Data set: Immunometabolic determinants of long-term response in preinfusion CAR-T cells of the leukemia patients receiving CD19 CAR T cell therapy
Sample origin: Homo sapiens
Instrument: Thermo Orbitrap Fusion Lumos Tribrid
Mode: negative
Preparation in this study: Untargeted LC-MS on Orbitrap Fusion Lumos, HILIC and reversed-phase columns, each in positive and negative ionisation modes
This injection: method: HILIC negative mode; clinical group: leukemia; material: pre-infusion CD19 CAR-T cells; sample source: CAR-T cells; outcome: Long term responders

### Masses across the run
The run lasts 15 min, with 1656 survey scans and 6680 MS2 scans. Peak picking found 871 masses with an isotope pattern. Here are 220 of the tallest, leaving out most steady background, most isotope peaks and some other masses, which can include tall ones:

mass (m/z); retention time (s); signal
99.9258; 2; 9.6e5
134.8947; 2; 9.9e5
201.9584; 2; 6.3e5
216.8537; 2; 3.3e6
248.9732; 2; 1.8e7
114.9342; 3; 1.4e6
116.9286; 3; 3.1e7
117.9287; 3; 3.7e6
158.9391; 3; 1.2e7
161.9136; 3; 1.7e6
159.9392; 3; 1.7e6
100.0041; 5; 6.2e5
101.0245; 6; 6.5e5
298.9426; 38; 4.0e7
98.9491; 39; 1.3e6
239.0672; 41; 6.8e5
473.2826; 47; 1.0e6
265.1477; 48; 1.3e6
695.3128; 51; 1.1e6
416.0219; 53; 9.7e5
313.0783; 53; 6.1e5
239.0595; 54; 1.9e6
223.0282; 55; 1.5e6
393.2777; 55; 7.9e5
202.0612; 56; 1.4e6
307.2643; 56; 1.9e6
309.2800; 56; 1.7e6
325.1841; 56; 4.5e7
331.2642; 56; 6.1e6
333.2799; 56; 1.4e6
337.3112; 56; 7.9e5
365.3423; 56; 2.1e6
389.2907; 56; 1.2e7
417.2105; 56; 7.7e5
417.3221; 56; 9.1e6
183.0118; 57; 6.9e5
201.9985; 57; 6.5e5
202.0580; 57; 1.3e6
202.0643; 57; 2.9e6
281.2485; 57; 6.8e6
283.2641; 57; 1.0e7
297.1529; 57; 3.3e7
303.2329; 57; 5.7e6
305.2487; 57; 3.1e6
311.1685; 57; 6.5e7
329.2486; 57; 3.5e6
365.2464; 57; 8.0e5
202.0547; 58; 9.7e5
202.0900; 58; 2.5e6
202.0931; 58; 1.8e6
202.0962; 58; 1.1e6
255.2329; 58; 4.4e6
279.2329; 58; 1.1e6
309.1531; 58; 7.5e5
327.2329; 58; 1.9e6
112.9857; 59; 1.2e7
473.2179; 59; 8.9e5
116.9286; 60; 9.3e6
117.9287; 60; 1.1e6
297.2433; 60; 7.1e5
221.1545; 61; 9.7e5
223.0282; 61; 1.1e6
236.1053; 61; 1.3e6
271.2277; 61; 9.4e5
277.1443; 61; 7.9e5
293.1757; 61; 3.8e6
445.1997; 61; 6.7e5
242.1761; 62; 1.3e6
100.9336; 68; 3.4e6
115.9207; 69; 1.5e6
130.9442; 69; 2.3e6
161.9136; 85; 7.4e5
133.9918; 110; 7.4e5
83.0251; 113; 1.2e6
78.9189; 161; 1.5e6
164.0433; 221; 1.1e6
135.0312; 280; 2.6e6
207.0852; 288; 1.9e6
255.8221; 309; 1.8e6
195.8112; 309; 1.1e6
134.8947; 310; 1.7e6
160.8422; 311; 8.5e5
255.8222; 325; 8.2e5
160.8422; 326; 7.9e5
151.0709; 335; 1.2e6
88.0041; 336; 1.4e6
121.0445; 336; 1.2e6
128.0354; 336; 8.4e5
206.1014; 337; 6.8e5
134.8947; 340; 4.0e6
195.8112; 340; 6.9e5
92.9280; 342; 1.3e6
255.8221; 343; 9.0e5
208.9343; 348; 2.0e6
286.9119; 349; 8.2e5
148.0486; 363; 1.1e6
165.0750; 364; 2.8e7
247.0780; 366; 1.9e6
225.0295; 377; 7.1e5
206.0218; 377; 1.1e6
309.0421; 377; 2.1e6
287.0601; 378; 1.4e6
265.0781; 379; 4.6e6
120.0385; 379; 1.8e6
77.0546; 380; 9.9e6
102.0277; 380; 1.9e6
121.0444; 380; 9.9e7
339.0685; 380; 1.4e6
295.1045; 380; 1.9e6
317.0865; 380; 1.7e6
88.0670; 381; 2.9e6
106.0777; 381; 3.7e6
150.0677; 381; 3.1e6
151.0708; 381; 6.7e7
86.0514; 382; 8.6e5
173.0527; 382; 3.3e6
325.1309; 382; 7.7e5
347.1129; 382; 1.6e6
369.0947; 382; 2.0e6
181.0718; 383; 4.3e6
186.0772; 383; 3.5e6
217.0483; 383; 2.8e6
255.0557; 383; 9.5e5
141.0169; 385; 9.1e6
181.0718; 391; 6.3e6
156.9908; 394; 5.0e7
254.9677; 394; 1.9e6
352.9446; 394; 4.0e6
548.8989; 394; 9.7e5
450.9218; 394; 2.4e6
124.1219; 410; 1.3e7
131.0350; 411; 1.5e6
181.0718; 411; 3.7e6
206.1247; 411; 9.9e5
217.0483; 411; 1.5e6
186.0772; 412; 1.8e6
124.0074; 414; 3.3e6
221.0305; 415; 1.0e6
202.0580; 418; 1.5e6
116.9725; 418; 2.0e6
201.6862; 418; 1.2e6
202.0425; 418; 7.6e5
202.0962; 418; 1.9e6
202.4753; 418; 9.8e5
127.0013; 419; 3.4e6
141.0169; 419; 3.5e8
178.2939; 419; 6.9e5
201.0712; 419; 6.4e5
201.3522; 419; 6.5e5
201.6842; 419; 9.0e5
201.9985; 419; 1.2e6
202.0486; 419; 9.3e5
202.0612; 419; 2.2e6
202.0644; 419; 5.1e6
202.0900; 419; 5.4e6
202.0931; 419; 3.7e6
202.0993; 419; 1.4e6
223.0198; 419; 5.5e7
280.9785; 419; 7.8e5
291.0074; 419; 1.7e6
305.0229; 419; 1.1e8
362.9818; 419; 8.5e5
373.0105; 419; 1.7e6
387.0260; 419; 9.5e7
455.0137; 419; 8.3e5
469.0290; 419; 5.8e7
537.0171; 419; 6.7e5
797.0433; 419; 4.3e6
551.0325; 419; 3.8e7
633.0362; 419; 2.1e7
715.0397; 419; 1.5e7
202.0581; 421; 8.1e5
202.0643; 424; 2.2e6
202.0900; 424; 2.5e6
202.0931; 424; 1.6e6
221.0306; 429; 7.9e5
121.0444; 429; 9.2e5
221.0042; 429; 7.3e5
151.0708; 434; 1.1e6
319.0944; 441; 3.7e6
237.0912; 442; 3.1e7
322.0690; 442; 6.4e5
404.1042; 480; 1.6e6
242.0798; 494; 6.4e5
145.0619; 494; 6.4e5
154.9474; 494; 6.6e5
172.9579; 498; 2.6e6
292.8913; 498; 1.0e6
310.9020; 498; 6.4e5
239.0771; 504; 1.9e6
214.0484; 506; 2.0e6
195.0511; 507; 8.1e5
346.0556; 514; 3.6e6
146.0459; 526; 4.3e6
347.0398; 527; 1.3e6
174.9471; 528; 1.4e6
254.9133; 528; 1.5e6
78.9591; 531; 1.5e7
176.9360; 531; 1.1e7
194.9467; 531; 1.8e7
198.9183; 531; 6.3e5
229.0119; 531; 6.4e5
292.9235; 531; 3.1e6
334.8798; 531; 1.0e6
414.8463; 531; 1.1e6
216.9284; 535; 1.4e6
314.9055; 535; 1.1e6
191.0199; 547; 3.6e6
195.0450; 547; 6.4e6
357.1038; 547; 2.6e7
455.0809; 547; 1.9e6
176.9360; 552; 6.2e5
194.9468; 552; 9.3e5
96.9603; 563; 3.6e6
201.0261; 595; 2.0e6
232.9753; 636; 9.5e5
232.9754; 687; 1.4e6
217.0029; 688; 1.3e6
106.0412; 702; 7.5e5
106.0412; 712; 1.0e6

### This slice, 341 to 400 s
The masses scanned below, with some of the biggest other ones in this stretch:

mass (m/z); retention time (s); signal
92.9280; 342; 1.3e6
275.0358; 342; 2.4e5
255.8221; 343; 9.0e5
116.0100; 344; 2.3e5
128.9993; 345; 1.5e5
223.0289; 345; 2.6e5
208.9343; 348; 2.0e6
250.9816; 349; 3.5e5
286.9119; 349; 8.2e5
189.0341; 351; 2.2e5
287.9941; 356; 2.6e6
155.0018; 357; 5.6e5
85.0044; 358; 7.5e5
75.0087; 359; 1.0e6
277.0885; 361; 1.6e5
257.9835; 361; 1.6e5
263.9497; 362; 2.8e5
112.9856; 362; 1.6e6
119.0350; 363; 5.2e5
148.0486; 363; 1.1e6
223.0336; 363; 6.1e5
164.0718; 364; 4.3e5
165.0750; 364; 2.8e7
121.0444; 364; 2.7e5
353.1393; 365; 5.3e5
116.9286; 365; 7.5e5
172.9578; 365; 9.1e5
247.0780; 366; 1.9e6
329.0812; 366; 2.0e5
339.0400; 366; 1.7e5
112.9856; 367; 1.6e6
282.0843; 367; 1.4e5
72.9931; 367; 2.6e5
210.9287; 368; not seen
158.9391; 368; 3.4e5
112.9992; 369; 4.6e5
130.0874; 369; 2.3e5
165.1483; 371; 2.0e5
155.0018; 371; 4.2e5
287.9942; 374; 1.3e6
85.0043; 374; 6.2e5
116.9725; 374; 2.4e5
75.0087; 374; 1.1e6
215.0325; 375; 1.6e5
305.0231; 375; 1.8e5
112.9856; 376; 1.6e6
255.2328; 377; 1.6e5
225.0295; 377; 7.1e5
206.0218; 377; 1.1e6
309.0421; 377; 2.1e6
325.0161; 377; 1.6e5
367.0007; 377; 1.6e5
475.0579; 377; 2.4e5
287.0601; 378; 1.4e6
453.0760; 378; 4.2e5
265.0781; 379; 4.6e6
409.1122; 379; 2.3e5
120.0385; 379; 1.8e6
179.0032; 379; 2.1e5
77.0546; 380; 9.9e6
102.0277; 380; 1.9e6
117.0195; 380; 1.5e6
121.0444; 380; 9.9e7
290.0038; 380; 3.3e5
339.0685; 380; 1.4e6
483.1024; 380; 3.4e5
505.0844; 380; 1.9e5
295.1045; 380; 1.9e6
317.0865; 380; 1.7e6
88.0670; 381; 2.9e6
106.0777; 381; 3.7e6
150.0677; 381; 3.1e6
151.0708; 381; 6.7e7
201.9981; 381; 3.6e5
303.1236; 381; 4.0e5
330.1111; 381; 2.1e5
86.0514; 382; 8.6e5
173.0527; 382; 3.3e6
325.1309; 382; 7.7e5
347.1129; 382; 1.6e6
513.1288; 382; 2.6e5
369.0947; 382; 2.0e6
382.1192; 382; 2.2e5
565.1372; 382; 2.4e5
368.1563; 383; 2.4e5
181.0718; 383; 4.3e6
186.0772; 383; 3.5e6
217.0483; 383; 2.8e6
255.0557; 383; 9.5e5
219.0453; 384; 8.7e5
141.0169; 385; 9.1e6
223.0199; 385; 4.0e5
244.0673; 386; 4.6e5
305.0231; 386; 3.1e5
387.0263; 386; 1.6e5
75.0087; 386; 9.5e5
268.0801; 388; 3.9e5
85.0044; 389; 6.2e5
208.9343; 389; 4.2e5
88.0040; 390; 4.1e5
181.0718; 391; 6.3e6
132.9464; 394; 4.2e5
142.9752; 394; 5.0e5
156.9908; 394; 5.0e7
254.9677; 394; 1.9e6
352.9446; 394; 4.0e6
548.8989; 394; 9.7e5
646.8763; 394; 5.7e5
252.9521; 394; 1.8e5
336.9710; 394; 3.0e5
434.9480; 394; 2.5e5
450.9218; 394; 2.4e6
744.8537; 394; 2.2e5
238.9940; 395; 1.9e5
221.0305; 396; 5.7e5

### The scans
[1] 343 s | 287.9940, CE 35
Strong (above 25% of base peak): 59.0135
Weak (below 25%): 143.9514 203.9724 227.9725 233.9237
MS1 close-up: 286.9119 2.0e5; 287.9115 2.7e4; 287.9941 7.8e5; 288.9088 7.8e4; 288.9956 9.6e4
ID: Small ions: 59.0135 C2H3O2-. Formula candidates: C8H6N3O7S-, score 0.13. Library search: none.

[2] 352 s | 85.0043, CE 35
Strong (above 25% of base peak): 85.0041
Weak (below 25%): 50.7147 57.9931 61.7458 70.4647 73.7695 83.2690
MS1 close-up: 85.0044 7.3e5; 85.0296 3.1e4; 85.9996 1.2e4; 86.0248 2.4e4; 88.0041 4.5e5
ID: The ion is C2HN2O2-. A better scan would help confirm this.

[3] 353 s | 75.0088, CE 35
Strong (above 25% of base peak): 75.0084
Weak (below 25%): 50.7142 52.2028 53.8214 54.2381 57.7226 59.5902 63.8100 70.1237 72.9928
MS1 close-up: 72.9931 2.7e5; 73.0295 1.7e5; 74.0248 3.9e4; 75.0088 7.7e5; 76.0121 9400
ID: The ion is C2H3O3-. A better scan would help confirm this.

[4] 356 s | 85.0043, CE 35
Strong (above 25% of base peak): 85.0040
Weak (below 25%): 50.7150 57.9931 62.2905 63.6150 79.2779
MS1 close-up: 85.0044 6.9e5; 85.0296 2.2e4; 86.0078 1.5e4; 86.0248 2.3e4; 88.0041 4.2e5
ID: The ion is C2HN2O2-. A better scan would help confirm this.

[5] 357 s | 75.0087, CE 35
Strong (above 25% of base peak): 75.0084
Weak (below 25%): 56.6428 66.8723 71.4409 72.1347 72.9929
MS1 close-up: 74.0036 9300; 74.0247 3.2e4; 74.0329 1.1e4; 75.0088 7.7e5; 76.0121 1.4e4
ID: The ion is C2H3O3-. A better scan would help confirm this.

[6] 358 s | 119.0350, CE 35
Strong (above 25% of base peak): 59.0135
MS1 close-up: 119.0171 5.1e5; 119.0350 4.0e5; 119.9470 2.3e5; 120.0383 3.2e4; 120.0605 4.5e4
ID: The ion is C4H7O4-. A better scan would help confirm this. The spectrum may be mixed.
Annotated peaks: 59.0135 C2H3O2- (loss of C2H4O2)

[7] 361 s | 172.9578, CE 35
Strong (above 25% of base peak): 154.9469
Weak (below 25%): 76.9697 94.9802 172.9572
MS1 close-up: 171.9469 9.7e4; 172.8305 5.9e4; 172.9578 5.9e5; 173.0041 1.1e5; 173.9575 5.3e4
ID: Likely inorganic or metal-containing ion.

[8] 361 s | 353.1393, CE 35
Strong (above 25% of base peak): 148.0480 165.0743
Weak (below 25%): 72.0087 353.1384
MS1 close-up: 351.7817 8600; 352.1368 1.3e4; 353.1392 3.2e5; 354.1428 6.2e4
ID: Small ions: 72.0087 C2H2NO2-. Formula candidates: C13H25N2O7S-, score 0.19. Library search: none.

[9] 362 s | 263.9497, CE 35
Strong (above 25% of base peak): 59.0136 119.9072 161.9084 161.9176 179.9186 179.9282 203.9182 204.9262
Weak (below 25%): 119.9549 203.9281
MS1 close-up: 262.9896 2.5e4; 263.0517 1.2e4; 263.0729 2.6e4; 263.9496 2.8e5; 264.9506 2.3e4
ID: Likely inorganic or metal-containing ion.

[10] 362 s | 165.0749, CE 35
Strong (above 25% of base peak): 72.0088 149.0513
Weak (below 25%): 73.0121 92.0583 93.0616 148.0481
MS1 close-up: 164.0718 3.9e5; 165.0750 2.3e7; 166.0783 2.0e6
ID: The ion is C9H10NO2-. What was isolated is the M+1 isotope of that ion.

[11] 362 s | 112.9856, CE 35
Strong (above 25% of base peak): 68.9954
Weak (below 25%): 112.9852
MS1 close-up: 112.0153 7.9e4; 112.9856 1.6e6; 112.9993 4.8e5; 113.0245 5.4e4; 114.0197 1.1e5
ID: Likely Trifluoroacetic acid, O=C(O)C(F)(F)F (C2HF3O2, [M-H]-). Class: Carboxylic acids and derivatives. A better scan would help confirm this.
Structure candidates for C2HF3O2 [M-H]-, most likely first: 77% Trifluoroacetic acid, O=C(O)C(F)(F)F; 23% none of these
Annotated peaks: 68.9954 CF3- (loss of CO2); 112.9852 precursor

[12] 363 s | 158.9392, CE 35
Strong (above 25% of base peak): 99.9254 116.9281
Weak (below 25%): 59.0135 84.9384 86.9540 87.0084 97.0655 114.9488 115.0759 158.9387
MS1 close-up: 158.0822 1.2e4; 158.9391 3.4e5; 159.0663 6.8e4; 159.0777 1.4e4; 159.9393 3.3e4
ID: Likely inorganic or metal-containing ion.

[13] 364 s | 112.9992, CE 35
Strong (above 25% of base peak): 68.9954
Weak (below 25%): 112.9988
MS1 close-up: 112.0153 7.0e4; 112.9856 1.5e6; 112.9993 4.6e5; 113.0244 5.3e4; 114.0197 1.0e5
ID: Best ion formula, uncertain: C3HN2O3-. A better scan would help confirm this. Some main peaks are unassigned, so the spectrum may be mixed. The spectrum may be mixed.

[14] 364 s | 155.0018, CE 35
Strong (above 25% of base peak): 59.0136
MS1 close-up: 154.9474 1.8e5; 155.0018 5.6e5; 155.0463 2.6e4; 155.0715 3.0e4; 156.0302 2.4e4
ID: Best ion formula, uncertain: C3H7O5S-. This spectrum alone may not be enough to confirm it.
Structure candidates for C3H8O5S [M-H]-, most likely first: 45% LLQ, O=S(=O)(O)CC(O)CO; 3% 2,2-dihydroxypropane-1-sulfonic acid, CC(O)(O)CS(=O)(=O)O; 52% none of these
Annotated peaks: 59.0136 C2H3O2- (loss of CH4O3S)

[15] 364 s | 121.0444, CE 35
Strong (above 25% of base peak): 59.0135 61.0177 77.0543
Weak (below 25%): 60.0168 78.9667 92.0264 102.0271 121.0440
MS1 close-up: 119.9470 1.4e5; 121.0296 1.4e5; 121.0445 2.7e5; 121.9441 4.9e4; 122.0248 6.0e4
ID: Losses from the precursor: CO2 to 77.0543. No formula scored well. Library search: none.

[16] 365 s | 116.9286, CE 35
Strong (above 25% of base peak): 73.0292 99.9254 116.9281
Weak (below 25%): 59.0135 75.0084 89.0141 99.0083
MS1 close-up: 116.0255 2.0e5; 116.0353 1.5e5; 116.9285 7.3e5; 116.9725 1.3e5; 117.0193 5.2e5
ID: Likely inorganic or metal-containing ion. A better scan would help confirm this. The spectrum may be mixed.

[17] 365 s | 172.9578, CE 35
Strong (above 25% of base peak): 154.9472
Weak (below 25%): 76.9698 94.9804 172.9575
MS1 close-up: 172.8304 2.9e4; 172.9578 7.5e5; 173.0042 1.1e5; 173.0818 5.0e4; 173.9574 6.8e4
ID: Losses from the precursor: H2O to 154.9472. Formula candidates: C5H2ClN2OS-, score 0.23. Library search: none.

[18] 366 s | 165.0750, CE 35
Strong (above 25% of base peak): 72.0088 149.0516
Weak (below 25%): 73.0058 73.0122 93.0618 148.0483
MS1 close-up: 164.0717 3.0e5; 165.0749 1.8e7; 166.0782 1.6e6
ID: The ion is C9H10NO2-. What was isolated is the M+1 isotope of that ion.

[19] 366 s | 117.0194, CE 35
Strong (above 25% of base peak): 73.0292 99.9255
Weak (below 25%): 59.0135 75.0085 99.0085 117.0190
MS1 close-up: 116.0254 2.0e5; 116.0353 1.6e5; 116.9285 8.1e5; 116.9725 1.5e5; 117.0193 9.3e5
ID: Tentatively Succinic acid, O=C(O)CCC(=O)O (C4H6O4, [M-H]-). The spectrum may be mixed.

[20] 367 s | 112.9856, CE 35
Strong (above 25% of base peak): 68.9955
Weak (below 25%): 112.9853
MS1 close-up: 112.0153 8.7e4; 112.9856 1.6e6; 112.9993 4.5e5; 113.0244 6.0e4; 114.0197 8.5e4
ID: Likely Trifluoroacetic acid, O=C(O)C(F)(F)F (C2HF3O2, [M-H]-). Class: Carboxylic acids and derivatives. A better scan would help confirm this.
Structure candidates for C2HF3O2 [M-H]-, most likely first: 77% Trifluoroacetic acid, O=C(O)C(F)(F)F; 23% none of these
Annotated peaks: 68.9955 CF3- (loss of CO2); 112.9853 precursor

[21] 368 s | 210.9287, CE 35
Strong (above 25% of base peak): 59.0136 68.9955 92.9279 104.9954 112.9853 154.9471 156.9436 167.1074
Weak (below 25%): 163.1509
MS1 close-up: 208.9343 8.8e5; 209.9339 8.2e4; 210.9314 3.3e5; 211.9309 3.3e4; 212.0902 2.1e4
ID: Likely inorganic or metal-containing ion.

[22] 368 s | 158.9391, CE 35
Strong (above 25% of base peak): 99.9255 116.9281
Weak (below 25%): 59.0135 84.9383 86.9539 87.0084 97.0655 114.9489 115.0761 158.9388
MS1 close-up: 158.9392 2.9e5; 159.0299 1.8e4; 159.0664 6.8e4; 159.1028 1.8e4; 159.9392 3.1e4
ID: Likely inorganic or metal-containing ion.

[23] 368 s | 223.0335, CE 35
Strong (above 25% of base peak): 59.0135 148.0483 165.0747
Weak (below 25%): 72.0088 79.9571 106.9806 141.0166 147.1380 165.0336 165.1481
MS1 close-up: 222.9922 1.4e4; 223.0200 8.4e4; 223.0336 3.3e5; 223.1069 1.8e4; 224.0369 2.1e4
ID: The ion is C7H6F3N2O3-. Another ion of the same compound would help confirm this. Some main peaks are unassigned, so the spectrum may be mixed.

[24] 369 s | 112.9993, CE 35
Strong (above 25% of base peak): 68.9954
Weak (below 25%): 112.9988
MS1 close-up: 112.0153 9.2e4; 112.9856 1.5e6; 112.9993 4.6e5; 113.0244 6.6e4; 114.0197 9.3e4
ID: Best ion formula, uncertain: C3HN2O3-. A better scan would help confirm this. Some main peaks are unassigned, so the spectrum may be mixed. The spectrum may be mixed.

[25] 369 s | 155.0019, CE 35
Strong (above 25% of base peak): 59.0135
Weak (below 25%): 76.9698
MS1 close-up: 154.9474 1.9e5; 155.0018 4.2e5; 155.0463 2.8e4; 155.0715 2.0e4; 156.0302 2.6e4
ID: Best ion formula, uncertain: C3H7O5S-. This spectrum alone may not be enough to confirm it.
Structure candidates for C3H8O5S [M-H]-, most likely first: 45% LLQ, O=S(=O)(O)CC(O)CO; 3% 2,2-dihydroxypropane-1-sulfonic acid, CC(O)(O)CS(=O)(=O)O; 52% none of these
Annotated peaks: 59.0135 C2H3O2- (loss of CH4O3S)

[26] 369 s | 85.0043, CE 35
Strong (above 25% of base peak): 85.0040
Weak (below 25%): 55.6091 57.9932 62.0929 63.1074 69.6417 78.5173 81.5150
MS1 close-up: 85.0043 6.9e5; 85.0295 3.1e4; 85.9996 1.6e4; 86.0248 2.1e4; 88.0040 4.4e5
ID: The ion is C2HN2O2-. A better scan would help confirm this.

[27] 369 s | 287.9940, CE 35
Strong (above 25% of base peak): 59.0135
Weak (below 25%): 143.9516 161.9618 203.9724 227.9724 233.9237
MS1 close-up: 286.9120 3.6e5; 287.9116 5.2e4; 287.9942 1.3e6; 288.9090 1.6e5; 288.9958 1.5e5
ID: Small ions: 59.0135 C2H3O2-. Formula candidates: C8H8N3O5P2-, score 0.10. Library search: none.

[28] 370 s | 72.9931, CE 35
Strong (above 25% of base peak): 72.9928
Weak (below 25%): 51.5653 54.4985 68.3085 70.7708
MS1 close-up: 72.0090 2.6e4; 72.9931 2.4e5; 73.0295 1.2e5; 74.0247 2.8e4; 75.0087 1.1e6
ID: The ion is C2HO3-. A better scan would help confirm this.

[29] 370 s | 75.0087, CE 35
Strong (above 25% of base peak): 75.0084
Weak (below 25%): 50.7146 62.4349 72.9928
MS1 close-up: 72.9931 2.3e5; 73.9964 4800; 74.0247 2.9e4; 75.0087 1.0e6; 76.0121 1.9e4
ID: The ion is C2H3O3-. A better scan would help confirm this.

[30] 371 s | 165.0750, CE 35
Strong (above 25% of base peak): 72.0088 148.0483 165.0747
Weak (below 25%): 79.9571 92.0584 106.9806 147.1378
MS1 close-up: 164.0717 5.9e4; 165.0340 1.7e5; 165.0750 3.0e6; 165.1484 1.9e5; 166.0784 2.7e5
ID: The ion is C9H10NO2-. What was isolated is the M+1 isotope of that ion.

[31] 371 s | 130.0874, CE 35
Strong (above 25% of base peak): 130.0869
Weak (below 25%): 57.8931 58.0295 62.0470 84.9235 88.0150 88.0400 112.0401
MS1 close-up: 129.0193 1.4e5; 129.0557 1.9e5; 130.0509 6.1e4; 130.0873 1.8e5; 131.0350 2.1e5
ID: The ion is C6H12NO2-.

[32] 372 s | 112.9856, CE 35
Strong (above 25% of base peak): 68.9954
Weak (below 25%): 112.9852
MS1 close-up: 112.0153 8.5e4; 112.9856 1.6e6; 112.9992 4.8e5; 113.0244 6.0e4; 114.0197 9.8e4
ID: Likely Trifluoroacetic acid, O=C(O)C(F)(F)F (C2HF3O2, [M-H]-). Class: Carboxylic acids and derivatives. A better scan would help confirm this.
Structure candidates for C2HF3O2 [M-H]-, most likely first: 77% Trifluoroacetic acid, O=C(O)C(F)(F)F; 23% none of these
Annotated peaks: 68.9954 CF3- (loss of CO2); 112.9852 precursor

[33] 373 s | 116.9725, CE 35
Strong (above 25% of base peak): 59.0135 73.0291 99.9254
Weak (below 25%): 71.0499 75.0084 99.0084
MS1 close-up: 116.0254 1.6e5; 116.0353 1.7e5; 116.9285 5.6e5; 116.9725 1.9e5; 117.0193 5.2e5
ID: No formula scored well. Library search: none. The spectrum may be mixed.

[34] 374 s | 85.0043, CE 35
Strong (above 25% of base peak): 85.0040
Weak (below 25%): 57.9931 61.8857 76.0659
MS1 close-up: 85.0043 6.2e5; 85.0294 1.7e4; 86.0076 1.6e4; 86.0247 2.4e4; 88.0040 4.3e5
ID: Ion C2HN2O2-, likely [M-H]- of C2H2N2O2; structure open.
Structure candidates for C2H2N2O2 [M-H]-, most likely first: 24% 1-cyano-N-hydroxyformamide, N#CC(=O)NO; 76% none of these
Annotated peaks: 57.9931 CNO2- (loss of HCN); 85.0040 precursor

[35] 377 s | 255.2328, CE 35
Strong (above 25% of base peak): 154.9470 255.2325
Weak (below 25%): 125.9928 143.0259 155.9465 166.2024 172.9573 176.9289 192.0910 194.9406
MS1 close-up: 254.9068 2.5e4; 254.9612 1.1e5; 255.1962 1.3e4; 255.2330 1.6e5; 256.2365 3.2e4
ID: The ion is C16H31O2-.

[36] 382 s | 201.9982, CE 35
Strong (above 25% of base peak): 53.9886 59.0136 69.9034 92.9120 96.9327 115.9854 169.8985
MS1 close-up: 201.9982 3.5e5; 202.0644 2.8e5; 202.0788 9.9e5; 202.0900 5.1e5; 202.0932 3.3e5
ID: Likely inorganic or metal-containing ion. The spectrum may be mixed.

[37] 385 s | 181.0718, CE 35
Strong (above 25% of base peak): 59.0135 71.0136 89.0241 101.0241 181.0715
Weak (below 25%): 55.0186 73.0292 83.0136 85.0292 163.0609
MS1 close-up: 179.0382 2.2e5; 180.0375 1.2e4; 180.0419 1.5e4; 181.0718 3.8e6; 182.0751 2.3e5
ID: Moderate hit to Mannitol, OCC(O)C(O)C(O)C(O)CO; C6H14O6 as [M-H]-. The formula is firmer than the structure. Regioisomers cannot be ruled out by MS2. Class: Organic oxygen compounds / Organooxygen compounds.
Annotated peaks: 55.0186 C3H3O-; 59.0135 C2H3O2-; 71.0136 C3H3O2-; 73.0292 C3H5O2-; 83.0136 C4H3O2-; 85.0292 C4H5O2-; 89.0241 C3H5O3- (loss of C3H8O3); 101.0241 C4H5O3-; 163.0609 C6H11O5- (loss of H2O); 181.0715 precursor

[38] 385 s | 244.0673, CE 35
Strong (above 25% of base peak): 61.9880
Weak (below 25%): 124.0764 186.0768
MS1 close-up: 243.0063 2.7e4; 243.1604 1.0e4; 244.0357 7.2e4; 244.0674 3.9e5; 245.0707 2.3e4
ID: Elutes with scan 37, and together they fit one molecule, C6H14O6, as [M-H]- there and [M+NO3]- here. Without that clue: Formula candidates: C6H14NO9-, score 0.71. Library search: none.

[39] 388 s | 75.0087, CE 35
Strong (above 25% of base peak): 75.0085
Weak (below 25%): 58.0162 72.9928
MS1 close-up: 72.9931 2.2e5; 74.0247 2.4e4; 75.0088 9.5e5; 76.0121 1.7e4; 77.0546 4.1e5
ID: The ion is C2H3O3-. A better scan would help confirm this.

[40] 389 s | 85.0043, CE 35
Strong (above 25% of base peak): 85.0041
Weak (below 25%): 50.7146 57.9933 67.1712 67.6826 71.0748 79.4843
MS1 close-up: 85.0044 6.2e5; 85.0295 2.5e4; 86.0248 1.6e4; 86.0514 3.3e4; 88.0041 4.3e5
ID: The ion is C2HN2O2-. A better scan would help confirm this.

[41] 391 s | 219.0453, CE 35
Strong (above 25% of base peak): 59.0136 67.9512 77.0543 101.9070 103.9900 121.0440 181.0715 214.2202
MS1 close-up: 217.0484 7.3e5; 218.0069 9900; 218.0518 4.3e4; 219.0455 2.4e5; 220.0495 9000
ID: Best ion formula, uncertain: C6H14ClO6-. What was isolated is the M+2 isotope of that ion.

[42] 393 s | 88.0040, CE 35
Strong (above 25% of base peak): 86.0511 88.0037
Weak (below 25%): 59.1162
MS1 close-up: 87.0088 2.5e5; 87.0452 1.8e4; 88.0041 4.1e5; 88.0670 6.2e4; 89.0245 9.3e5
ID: The ion is C2H2NO3-. A better scan would help confirm this.

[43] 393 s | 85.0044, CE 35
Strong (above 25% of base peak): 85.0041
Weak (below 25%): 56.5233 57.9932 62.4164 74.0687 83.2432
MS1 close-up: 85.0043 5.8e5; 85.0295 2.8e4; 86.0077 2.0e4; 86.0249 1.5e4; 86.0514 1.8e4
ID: The ion is C2HN2O2-. A better scan would help confirm this.

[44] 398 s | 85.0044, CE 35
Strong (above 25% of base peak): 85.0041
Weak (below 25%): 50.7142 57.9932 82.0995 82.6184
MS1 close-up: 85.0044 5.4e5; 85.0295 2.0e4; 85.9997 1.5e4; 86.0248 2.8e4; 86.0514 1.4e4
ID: The ion is C2HN2O2-. A better scan would help confirm this.

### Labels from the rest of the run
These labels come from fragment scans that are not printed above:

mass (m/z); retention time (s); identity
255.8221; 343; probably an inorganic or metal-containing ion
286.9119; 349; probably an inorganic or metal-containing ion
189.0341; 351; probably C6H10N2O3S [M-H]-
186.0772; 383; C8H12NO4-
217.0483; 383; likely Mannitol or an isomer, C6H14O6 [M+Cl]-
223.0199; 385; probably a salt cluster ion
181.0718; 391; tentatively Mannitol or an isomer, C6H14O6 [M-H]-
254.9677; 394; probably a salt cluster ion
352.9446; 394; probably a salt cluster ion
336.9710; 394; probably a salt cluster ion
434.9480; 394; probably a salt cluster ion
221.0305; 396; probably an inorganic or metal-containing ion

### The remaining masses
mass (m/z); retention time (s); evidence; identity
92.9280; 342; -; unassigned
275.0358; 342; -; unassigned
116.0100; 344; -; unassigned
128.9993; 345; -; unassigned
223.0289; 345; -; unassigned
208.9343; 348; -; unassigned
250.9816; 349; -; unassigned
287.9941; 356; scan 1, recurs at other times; unassigned (perhaps background, or a peak's tail)
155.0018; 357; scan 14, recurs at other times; tentatively C3H7O5S- (perhaps background, or a peak's tail)
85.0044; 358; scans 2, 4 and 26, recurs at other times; probably C2HN2O2- (perhaps background, or a peak's tail)
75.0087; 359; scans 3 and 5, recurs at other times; probably C2H3O3- (perhaps background, or a peak's tail)
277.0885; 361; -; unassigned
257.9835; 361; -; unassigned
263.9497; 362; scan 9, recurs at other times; probably an inorganic or metal-containing ion (perhaps background, or a peak's tail)
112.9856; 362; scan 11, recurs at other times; likely Trifluoroacetic acid, C2HF3O2 [M-H]-, usually a lab contaminant (perhaps background, or a peak's tail)
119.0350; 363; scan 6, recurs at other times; probably C4H7O4- (the spectrum may be mixed) (perhaps background, or a peak's tail)
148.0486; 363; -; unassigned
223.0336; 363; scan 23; probably C7H6F3N2O3- (the spectrum may be mixed)
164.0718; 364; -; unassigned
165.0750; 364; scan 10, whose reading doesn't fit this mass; unassigned
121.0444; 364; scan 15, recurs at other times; unassigned (perhaps background, or a peak's tail)
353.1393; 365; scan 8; unassigned
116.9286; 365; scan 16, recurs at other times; probably an inorganic or metal-containing ion (perhaps background, or a peak's tail)
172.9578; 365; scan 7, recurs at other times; probably an inorganic or metal-containing ion (perhaps background, or a peak's tail)
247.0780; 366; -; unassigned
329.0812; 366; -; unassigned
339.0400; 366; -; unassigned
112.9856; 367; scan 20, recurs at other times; likely Trifluoroacetic acid, C2HF3O2 [M-H]-, usually a lab contaminant (perhaps background, or a peak's tail)
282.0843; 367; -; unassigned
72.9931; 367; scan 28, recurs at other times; probably C2HO3- (perhaps background, or a peak's tail)
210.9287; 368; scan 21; probably an inorganic or metal-containing ion (not in the survey scan, so doubtful)
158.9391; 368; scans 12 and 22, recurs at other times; probably an inorganic or metal-containing ion (perhaps background, or a peak's tail)
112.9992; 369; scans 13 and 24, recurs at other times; tentatively C3HN2O3- (the spectrum may be mixed) (perhaps background, or a peak's tail)
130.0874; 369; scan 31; probably C6H12NO2-
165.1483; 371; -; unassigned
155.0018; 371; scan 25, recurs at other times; tentatively C3H7O5S- (perhaps background, or a peak's tail)
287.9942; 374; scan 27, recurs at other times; unassigned (perhaps background, or a peak's tail)
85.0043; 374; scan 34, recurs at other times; probably C2H2N2O2 [M-H]- (perhaps background, or a peak's tail)
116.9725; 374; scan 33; unassigned
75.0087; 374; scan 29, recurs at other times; probably C2H3O3- (perhaps background, or a peak's tail)
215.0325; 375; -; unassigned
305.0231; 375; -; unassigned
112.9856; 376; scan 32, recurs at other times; likely Trifluoroacetic acid, C2HF3O2 [M-H]-, usually a lab contaminant (perhaps background, or a peak's tail)
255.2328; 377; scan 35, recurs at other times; probably C16H31O2- (perhaps background, or a peak's tail)
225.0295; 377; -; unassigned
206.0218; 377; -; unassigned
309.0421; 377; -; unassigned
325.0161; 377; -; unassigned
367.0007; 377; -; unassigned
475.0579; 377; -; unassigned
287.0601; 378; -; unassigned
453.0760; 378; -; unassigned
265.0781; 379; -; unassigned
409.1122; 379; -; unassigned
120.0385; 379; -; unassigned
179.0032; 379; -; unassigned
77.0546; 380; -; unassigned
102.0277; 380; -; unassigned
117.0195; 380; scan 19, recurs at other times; tentatively Succinic acid, C4H6O4 [M-H]- (the spectrum may be mixed) (perhaps background, or a peak's tail)
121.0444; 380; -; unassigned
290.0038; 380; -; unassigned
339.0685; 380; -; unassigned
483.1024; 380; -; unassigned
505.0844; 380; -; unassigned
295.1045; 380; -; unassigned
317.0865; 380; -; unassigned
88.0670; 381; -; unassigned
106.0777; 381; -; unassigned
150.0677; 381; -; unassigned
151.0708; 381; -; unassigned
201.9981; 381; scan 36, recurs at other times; probably an inorganic or metal-containing ion (perhaps background, or a peak's tail)
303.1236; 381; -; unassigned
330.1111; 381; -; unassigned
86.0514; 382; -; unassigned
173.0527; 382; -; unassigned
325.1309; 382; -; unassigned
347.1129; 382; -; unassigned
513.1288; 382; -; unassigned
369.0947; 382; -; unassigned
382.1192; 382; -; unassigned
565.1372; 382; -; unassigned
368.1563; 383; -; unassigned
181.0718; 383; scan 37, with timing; probably [M-H]- of the molecule that gives 217.0483 (likely Mannitol or an isomer)
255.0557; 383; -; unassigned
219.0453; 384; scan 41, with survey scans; probably an isotope peak of 217.0483
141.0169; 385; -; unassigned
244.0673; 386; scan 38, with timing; probably [M+NO3]- of the molecule that gives 217.0483 (likely Mannitol or an isomer)
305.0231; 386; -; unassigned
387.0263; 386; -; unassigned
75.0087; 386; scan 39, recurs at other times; probably C2H3O3- (perhaps background, or a peak's tail)
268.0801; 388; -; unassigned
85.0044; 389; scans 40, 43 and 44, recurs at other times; probably C2HN2O2- (perhaps background, or a peak's tail)
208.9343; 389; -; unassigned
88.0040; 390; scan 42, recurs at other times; probably C2H2NO3- (perhaps background, or a peak's tail)
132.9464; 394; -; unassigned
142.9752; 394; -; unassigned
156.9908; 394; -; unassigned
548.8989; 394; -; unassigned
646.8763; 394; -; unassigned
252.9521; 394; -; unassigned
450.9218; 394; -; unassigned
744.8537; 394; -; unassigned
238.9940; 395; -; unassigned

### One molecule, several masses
- At 383 s, 3 masses probably come from one molecule, likely Mannitol or an isomer (C6H14O6): 217.0483 [M+Cl]-, 181.0718 [M-H]- and 244.0673 [M+NO3]-.